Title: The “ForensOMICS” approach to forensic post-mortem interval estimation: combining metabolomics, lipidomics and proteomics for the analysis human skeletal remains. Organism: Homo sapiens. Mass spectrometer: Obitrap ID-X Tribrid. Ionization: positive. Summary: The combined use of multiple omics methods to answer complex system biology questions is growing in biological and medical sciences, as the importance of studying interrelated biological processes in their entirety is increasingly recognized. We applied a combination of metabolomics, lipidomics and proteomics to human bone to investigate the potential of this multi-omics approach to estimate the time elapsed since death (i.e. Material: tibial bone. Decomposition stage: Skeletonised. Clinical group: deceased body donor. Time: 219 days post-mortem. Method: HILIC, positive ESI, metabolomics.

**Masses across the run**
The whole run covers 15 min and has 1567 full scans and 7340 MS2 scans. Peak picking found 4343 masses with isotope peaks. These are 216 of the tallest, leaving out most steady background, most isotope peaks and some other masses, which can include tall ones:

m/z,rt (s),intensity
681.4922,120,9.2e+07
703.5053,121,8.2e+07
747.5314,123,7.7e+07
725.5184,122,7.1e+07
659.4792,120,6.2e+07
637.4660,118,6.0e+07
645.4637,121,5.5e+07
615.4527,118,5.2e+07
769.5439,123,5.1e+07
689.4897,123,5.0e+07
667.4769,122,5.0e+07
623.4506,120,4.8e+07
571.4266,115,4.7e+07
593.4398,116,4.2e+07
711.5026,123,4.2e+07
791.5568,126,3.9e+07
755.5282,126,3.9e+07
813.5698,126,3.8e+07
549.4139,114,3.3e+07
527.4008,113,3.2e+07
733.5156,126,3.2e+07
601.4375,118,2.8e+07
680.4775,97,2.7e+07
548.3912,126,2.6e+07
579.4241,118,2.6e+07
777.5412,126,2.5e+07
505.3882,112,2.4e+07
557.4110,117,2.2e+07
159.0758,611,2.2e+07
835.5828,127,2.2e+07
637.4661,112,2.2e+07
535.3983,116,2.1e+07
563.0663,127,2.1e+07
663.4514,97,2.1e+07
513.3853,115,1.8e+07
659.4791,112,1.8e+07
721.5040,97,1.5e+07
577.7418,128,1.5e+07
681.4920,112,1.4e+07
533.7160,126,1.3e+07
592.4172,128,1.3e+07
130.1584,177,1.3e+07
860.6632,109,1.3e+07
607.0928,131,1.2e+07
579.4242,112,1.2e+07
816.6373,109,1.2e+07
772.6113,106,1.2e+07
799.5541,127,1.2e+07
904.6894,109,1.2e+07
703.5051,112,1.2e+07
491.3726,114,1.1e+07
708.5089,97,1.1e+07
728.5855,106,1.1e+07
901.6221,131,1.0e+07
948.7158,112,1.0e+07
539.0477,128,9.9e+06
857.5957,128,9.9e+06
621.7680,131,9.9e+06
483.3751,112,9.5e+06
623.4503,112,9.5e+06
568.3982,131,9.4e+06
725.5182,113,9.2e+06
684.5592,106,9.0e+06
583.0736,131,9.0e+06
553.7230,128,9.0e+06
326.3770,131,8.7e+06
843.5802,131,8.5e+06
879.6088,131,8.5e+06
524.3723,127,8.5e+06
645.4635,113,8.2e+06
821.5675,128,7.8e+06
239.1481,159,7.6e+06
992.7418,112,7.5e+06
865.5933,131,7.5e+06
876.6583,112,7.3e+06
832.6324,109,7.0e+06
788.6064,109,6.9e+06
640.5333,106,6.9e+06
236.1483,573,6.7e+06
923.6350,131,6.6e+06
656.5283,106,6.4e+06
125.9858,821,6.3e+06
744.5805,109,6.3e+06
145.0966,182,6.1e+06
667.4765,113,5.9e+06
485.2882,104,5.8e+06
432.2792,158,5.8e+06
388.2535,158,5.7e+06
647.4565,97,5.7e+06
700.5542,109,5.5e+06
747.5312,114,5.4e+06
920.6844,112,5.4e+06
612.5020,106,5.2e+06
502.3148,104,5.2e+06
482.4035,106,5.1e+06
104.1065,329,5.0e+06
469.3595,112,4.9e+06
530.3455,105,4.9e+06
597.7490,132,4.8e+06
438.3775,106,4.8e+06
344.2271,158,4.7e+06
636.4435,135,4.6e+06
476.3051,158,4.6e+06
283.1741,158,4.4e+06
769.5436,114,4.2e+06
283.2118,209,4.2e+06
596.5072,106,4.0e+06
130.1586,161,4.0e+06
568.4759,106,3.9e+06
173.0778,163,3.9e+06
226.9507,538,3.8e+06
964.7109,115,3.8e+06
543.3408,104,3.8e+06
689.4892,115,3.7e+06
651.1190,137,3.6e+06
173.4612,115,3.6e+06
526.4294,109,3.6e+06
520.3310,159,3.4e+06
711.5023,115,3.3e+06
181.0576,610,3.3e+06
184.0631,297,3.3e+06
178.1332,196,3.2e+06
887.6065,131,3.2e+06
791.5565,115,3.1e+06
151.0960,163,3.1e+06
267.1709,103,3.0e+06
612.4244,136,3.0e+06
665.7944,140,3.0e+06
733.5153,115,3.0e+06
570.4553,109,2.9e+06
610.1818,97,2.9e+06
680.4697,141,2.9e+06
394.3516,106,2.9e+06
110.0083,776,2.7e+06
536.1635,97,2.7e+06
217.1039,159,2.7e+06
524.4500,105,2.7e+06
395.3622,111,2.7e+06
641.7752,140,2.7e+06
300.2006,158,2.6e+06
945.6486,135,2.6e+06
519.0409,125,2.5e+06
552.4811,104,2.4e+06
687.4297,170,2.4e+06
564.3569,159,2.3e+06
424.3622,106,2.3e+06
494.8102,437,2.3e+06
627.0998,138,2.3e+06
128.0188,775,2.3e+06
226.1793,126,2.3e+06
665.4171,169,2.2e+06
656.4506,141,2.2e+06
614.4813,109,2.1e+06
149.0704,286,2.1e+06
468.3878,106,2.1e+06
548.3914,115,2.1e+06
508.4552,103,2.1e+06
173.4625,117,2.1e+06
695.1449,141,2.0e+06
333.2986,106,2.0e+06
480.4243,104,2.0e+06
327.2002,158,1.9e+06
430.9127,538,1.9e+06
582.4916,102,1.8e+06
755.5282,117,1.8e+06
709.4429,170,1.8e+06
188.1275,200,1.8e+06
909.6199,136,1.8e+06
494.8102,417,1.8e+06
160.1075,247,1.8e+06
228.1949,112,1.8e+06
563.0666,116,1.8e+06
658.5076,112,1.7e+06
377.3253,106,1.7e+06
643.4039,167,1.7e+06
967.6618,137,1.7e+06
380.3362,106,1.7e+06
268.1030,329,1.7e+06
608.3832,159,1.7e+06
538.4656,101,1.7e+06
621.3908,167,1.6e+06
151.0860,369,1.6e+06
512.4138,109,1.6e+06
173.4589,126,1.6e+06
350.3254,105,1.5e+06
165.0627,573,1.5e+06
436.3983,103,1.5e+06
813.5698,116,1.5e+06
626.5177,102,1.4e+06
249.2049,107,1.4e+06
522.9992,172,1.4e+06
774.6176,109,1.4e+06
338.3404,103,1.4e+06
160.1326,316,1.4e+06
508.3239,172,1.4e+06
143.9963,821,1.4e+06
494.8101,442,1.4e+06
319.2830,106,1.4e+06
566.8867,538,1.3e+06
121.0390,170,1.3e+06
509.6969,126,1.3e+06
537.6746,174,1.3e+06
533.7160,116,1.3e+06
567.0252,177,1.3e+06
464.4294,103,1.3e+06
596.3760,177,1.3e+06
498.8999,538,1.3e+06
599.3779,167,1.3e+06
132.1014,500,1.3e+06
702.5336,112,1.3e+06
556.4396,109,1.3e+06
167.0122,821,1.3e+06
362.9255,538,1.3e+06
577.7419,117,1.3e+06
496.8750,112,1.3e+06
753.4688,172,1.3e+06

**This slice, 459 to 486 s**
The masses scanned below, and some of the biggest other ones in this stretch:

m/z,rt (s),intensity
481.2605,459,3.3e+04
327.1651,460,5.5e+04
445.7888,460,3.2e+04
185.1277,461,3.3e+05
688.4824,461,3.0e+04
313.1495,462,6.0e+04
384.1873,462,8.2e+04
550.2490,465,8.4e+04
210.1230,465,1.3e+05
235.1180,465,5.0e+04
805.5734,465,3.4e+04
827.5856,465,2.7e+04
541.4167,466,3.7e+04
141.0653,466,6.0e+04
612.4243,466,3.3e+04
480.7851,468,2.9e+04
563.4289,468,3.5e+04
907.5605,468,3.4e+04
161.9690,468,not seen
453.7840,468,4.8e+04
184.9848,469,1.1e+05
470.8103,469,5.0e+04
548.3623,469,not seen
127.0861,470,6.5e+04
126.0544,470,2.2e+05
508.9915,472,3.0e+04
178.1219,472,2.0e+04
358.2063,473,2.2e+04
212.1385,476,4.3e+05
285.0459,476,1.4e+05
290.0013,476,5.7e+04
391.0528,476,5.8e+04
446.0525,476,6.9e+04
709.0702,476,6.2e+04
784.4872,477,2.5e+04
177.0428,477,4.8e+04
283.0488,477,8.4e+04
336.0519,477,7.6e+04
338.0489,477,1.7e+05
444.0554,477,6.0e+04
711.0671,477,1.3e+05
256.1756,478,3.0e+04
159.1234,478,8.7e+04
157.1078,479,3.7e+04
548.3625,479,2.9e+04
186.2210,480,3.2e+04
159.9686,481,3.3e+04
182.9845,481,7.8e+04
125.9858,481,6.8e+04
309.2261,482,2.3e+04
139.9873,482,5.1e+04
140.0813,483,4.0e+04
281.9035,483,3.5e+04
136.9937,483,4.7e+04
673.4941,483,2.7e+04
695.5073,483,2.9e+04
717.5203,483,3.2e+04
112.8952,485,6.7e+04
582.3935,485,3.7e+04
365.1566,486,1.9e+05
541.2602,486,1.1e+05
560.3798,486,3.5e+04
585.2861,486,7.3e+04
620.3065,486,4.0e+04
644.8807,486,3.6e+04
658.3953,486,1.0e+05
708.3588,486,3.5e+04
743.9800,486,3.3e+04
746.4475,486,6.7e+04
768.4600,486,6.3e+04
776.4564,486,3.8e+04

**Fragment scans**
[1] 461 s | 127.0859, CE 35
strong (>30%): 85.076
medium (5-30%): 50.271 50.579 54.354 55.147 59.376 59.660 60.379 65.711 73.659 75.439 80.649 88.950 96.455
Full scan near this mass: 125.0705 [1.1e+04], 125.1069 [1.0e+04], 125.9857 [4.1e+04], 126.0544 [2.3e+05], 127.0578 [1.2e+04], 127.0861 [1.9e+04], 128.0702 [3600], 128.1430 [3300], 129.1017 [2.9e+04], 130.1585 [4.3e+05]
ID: Ion formula C6H11N2O+; adduct and structure open. This scan alone may not settle the call. Some main peaks are unassigned, so the spectrum may be mixed.

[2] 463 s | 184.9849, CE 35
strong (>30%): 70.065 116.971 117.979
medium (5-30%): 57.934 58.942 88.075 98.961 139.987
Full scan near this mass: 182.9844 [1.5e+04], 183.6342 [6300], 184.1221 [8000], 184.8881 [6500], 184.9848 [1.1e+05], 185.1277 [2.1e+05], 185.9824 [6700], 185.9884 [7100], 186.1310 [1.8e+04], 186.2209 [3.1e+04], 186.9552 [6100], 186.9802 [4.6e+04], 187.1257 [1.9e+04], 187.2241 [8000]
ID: Likely inorganic or metal-containing ion. (p = 0.80) The spectrum may be mixed.

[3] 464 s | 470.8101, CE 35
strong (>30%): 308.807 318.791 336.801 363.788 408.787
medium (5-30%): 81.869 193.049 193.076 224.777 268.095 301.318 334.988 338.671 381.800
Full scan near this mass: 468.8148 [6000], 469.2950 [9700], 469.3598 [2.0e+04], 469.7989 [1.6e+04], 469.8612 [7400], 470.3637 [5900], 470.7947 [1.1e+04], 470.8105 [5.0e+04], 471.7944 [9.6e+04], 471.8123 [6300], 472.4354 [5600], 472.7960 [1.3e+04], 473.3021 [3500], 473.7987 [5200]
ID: Likely inorganic or metal-containing ion. (p = 0.80)

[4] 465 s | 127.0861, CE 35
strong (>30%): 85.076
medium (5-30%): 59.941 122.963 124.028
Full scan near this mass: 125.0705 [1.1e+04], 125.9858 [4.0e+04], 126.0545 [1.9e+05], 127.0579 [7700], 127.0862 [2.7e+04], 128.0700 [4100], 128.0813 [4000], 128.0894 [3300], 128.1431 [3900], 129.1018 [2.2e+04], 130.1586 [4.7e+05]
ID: Ion C6H11N2O+, likely [M+H]+ of C6H10N2O; structure open. (p = 0.82).
Annotated peaks:
85.076 C4H9N2+ (loss of C2H2O)

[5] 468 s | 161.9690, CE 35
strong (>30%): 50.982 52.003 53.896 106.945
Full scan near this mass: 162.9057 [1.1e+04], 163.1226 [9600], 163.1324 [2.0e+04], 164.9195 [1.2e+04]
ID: Likely inorganic or metal-containing ion. (p = 0.65)

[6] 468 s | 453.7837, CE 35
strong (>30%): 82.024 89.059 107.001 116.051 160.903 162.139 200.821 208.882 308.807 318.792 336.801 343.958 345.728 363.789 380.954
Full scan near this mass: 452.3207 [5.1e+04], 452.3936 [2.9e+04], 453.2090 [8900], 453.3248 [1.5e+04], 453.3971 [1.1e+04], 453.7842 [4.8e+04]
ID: Likely inorganic or metal-containing ion. (p = 0.65)

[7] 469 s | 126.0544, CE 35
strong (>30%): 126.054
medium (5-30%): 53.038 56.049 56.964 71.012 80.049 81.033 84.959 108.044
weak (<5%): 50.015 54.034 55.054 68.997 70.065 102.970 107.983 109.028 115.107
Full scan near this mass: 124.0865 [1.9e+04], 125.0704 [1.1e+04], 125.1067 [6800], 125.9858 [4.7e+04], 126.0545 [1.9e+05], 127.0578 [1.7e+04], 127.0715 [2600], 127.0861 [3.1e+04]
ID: Ion C6H8NO2+, likely [M+H]+ of C6H7NO2; structure open. (p = 0.79).
Annotated peaks:
50.015 C4H2+•
53.038 C4H5+ (loss of C2H3NO2)
54.034 C3H4N+ (loss of C3H4O2)
55.054 C4H7+ (loss of C2HNO2)
56.049 C3H6N+ (loss of C3H2O2)
68.997 C3HO2+ (loss of C3H7N)
70.065 C4H8N+ (loss of C2O2)
71.012 C3H3O2+ (loss of C3H5N)
80.049 C5H6N+ (loss of CH2O2)
81.033 C5H5O+ (loss of CH3NO)
108.044 C6H6NO+ (loss of H2O)
109.028 C6H5O2+ (loss of NH3)
126.054 C6H8NO2+ (precursor)
Ranked candidates for C6H7NO2 [M+H]+:
7-methyl-4H-1,4-oxazepin-5-one, CC1=CC(=O)NC=CO1: 9%
2-methyl-4H-1,4-oxazepin-5-one, CC1=CNC(=O)C=CO1: 6%
Cc1occc(=O)c1N (in silico): 4%
2-methyl-1,4-oxazepin-6-ol, CC1=CN=CC(O)=CO1: 3%
Cc1c(N)occc1=O (in silico): 3%
something else: 75%

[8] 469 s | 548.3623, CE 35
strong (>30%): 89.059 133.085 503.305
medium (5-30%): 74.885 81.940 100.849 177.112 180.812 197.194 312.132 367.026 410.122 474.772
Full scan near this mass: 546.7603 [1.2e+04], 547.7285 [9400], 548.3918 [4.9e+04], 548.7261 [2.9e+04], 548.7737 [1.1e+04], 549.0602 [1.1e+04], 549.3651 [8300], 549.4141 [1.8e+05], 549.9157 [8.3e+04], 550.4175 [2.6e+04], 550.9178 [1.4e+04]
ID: Ion C24H54NO12+, likely [M+NH4]+ of C24H50O12; structure open. (p = 0.79). Likely class: Organooxygen compounds. This scan alone may not settle the call.
Annotated peaks:
89.059 C4H9O2+
133.085 C6H13O3+
177.112 C8H17O4+
503.305 C22H47O12+ (loss of C2H7N)
Ranked candidates for C24H50O12 [M+NH4]+:
OCCOCCOCCOCCOCCOCCCCOCCOCCOCCOCCOCCO (in silico): 11%
something else: 89%

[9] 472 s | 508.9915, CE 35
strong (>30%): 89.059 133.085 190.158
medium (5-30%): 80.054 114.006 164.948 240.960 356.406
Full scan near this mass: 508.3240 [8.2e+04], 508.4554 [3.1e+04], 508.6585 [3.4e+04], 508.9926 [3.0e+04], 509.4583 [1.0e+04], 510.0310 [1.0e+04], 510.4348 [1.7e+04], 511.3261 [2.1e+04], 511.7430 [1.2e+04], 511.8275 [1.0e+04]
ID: No formula scored well. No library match. The spectrum may be mixed.

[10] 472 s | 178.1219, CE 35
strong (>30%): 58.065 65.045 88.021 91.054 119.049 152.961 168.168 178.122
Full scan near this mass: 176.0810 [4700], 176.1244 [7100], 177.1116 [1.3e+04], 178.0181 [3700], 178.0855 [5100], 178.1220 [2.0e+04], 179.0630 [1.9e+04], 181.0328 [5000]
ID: Ion formula C11H16NO+; adduct and structure open. (p = 1.00).
Annotated peaks:
58.065 C3H8N+
91.054 C7H7+ (loss of C4H9NO)
119.049 C8H7O+ (loss of C3H9N)
178.122 C11H16NO+ (precursor)
Ranked candidates for C11H16NO [M]+:
trimethyl(phenacyl)azanium, C[N+](C)(C)CC(=O)c1ccccc1: 31%
something else: 69%

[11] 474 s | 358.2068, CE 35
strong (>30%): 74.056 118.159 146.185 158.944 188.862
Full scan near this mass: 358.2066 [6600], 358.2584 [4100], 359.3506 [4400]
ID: Ion formula probably C15H28N5O5+. This scan alone may not settle the call. Some main peaks are unassigned, so the spectrum may be mixed.

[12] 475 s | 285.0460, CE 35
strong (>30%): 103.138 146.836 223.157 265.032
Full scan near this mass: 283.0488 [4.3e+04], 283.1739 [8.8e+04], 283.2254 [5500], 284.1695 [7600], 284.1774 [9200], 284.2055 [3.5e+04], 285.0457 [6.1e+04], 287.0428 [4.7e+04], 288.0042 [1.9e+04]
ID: Ion formula probably C10H13N4O2S2+. This scan alone may not settle the call. Some main peaks are unassigned, so the spectrum may be mixed.

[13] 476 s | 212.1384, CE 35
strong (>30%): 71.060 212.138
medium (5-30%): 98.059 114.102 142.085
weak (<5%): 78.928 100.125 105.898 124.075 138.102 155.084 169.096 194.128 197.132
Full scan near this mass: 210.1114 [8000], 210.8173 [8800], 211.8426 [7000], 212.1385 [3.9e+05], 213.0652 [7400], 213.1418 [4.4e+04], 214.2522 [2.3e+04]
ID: Ion formula C10H18N3O2+; adduct and structure open. (p = 1.00).
Annotated peaks:
71.060 C3H7N2+
98.059 C5H8NO+
114.102 C5H12N3+ (loss of C5H6O2)
124.075 C7H10NO+ (loss of C3H8N2O)
138.102 C7H12N3+ (loss of C3H6O2)
142.085 C7H12NO2+ (loss of C3H6N2)
169.096 C8H13N2O2+ (loss of C2H5N)
194.128 C10H16N3O+ (loss of H2O)
212.138 C10H18N3O2+ (precursor)

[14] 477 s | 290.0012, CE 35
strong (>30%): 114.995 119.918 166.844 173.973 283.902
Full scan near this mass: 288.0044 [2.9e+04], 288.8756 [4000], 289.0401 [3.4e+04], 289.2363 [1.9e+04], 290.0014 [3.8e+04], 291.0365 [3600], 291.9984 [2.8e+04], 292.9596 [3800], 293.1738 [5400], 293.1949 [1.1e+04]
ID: Likely inorganic or metal-containing ion. (p = 0.65)

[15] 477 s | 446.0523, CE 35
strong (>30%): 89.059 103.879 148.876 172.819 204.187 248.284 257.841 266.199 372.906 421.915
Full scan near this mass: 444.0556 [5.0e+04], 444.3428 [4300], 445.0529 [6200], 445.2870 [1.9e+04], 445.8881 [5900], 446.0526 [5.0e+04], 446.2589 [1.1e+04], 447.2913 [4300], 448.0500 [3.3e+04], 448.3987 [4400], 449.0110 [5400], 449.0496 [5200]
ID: Likely inorganic or metal-containing ion. (p = 0.65)

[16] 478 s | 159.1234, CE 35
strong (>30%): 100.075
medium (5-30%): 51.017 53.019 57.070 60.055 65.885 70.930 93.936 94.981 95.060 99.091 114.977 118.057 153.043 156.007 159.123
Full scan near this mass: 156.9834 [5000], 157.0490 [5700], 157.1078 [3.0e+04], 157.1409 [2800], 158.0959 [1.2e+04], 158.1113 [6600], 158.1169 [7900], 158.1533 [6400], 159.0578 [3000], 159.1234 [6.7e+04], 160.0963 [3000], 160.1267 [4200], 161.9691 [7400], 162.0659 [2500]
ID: Ion C6H15N4O+, likely [M+H]+ of C6H14N4O; structure open. This scan alone may not settle the call. (p = 0.78).
Annotated peaks:
57.070 C4H9+
95.060 C5H7N2+
99.091 C5H11N2+ (loss of CH4N2O)
100.075 C5H10NO+ (loss of CH5N3)
159.123 C6H15N4O+ (precursor)

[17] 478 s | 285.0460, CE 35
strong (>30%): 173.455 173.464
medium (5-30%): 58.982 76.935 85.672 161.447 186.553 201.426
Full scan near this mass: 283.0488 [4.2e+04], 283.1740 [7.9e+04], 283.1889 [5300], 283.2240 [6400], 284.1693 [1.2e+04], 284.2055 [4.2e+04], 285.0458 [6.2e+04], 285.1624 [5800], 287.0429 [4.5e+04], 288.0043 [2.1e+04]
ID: Ion formula probably C10H13N4O2S2+. This scan alone may not settle the call. Some main peaks are unassigned, so the spectrum may be mixed.

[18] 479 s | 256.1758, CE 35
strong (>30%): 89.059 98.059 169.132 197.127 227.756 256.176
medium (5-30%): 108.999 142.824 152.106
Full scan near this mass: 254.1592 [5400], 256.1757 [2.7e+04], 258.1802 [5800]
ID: Ion C11H22N5O2+, likely [M+H]+ of C11H21N5O2; structure open. This scan alone may not settle the call. (p = 0.93).
Annotated peaks:
98.059 C5H8NO+
152.106 C9H14NO+
169.132 C9H17N2O+ (loss of C2H5N3O)
197.127 C10H17N2O2+ (loss of CH5N3)
256.176 C11H22N5O2+ (precursor)
Ranked candidates for C11H21N5O2 [M+H]+:
CC(C)C1NC(=O)C(CCCNC(=N)N)NC1=O (in silico): 14%
CC1CC(C(N)=O)NC(=O)C1CCCN=C(N)N: 3%
CC1CC(NC(=O)CCCCN=C(N)N)C(=O)N1: 3%
something else: 80%

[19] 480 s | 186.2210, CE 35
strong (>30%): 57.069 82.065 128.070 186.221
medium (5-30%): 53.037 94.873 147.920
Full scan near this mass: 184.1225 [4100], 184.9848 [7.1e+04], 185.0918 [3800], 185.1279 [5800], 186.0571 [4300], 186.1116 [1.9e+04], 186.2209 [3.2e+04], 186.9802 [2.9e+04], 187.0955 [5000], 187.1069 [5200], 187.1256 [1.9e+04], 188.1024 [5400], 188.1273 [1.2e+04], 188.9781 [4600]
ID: Ion formula probably C12H28N+. Some main peaks are unassigned, so the spectrum may be mixed.

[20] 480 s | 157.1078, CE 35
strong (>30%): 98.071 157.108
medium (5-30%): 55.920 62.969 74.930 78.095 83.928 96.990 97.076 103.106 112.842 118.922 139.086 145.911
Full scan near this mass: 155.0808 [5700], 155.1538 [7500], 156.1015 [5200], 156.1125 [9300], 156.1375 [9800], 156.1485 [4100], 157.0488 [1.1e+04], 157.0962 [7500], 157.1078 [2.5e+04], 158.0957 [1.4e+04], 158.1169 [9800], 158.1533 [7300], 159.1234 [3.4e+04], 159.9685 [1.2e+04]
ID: Ion formula C6H13N4O+; adduct and structure open. This scan alone may not settle the call.

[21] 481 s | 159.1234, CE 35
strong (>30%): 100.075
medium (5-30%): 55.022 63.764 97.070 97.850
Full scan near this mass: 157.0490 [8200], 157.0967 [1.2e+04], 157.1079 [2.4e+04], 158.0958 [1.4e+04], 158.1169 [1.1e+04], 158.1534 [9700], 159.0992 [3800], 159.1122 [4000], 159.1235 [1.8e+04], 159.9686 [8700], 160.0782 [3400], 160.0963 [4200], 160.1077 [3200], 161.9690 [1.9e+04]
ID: Ion formula probably C6H15N4O+. Some main peaks are unassigned, so the spectrum may be mixed.

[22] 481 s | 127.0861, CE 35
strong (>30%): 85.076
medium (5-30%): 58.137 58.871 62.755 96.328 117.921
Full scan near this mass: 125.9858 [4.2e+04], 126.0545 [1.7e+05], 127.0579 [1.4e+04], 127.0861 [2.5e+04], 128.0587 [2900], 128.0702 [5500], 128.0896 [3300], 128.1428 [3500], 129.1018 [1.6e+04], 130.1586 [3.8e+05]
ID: Ion C6H11N2O+, likely [M+H]+ of C6H10N2O; structure open. This scan alone may not settle the call. (p = 0.77).
Annotated peaks:
85.076 C4H9N2+ (loss of C2H2O)

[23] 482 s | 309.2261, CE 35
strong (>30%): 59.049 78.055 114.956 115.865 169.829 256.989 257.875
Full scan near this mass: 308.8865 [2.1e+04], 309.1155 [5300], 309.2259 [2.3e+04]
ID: Ion formula probably C15H33O6+. This scan alone may not settle the call. Some main peaks are unassigned, so the spectrum may be mixed. The spectrum may be mixed.

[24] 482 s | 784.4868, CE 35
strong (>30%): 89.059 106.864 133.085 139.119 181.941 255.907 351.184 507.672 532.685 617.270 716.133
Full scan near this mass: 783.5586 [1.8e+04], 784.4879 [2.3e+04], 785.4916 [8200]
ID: Likely HO-PEG17-OH, OCCOCCOCCOCCOCCOCCOCCOCCOCCOCCOCCOCCOCCOCCOCCOCCOCCO (C34H70O18, [M+NH4]+). Some main peaks are unassigned, so the spectrum may be mixed.

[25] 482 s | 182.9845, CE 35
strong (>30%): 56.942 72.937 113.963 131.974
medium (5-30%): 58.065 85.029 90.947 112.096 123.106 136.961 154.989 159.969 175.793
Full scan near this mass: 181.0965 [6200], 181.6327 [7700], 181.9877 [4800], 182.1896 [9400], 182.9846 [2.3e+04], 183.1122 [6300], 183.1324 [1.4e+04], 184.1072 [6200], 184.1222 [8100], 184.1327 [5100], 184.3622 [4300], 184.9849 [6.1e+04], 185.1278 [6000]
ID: Likely inorganic or metal-containing ion. This scan alone may not settle the call. (p = 0.78)

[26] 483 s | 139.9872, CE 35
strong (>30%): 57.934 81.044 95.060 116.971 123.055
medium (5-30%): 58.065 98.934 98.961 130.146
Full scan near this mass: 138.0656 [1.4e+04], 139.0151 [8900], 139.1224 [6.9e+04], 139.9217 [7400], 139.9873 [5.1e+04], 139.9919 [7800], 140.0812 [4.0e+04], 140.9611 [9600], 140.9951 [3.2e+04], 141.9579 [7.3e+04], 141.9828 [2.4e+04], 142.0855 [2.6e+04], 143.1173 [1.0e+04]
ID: Likely inorganic or metal-containing ion. This scan alone may not settle the call. (p = 0.78) The spectrum may be mixed.

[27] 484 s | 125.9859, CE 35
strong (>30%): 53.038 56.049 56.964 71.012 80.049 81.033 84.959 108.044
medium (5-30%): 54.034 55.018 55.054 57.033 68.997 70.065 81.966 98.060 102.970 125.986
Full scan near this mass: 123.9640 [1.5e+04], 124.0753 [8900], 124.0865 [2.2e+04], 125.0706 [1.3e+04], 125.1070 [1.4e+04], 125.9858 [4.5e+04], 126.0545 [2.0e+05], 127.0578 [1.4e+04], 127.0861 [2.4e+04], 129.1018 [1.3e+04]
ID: No formula scored well. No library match. The spectrum may be mixed.

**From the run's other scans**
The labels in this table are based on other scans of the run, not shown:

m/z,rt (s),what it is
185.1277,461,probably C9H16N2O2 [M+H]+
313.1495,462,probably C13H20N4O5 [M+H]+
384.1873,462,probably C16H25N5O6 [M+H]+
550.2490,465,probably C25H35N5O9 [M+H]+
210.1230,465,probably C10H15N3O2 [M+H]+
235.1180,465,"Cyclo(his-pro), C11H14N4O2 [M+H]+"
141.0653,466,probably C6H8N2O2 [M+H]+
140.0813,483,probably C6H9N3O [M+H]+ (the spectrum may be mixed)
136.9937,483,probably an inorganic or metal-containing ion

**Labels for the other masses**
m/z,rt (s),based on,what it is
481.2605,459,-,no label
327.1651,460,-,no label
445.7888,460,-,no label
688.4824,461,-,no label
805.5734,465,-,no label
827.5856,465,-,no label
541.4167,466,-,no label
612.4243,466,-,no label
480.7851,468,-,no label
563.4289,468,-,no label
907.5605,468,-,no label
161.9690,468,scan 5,"probably an inorganic or metal-containing ion (not in the survey scan, so doubtful)"
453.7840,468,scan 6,probably an inorganic or metal-containing ion
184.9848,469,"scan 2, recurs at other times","probably an inorganic or metal-containing ion (perhaps background, or a peak's tail)"
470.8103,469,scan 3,probably an inorganic or metal-containing ion
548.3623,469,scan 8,"probably C24H50O12 [M+NH4]+ (not in the survey scan, so doubtful)"
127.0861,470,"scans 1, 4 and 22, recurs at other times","probably C6H10N2O [M+H]+ (perhaps background, or a peak's tail)"
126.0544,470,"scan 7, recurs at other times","probably C6H7NO2 [M+H]+ (perhaps background, or a peak's tail)"
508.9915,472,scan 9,no label
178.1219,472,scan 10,C11H16NO+
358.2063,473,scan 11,tentatively C15H28N5O5+ (the spectrum may be mixed)
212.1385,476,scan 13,C10H18N3O2+
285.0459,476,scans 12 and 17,tentatively C10H13N4O2S2+ (the spectrum may be mixed)
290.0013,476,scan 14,probably an inorganic or metal-containing ion
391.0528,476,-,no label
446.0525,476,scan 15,probably an inorganic or metal-containing ion
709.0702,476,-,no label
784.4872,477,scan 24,"likely HO-PEG17-OH, C34H70O18 [M+NH4]+ (the spectrum may be mixed), usually a lab contaminant"
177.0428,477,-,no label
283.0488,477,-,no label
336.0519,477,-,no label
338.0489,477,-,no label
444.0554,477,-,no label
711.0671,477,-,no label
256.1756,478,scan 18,probably C11H21N5O2 [M+H]+
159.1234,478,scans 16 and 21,probably C6H14N4O [M+H]+
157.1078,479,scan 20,probably C6H13N4O+
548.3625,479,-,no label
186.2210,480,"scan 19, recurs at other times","tentatively C12H28N+ (the spectrum may be mixed) (perhaps background, or a peak's tail)"
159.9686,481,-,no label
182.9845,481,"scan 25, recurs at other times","probably an inorganic or metal-containing ion (perhaps background, or a peak's tail)"
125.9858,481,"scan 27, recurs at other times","no label (perhaps background, or a peak's tail)"
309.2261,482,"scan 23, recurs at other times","tentatively C15H33O6+ (the spectrum may be mixed) (perhaps background, or a peak's tail)"
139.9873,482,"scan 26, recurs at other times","probably an inorganic or metal-containing ion (perhaps background, or a peak's tail)"
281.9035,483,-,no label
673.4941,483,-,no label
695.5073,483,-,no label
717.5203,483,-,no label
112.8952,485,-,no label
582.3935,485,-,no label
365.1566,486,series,"likely a PEG-type polymer or detergent, one of a series with steps of C2H4O"
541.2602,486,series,"likely a PEG-type polymer or detergent, one of a series with steps of C2H4O"
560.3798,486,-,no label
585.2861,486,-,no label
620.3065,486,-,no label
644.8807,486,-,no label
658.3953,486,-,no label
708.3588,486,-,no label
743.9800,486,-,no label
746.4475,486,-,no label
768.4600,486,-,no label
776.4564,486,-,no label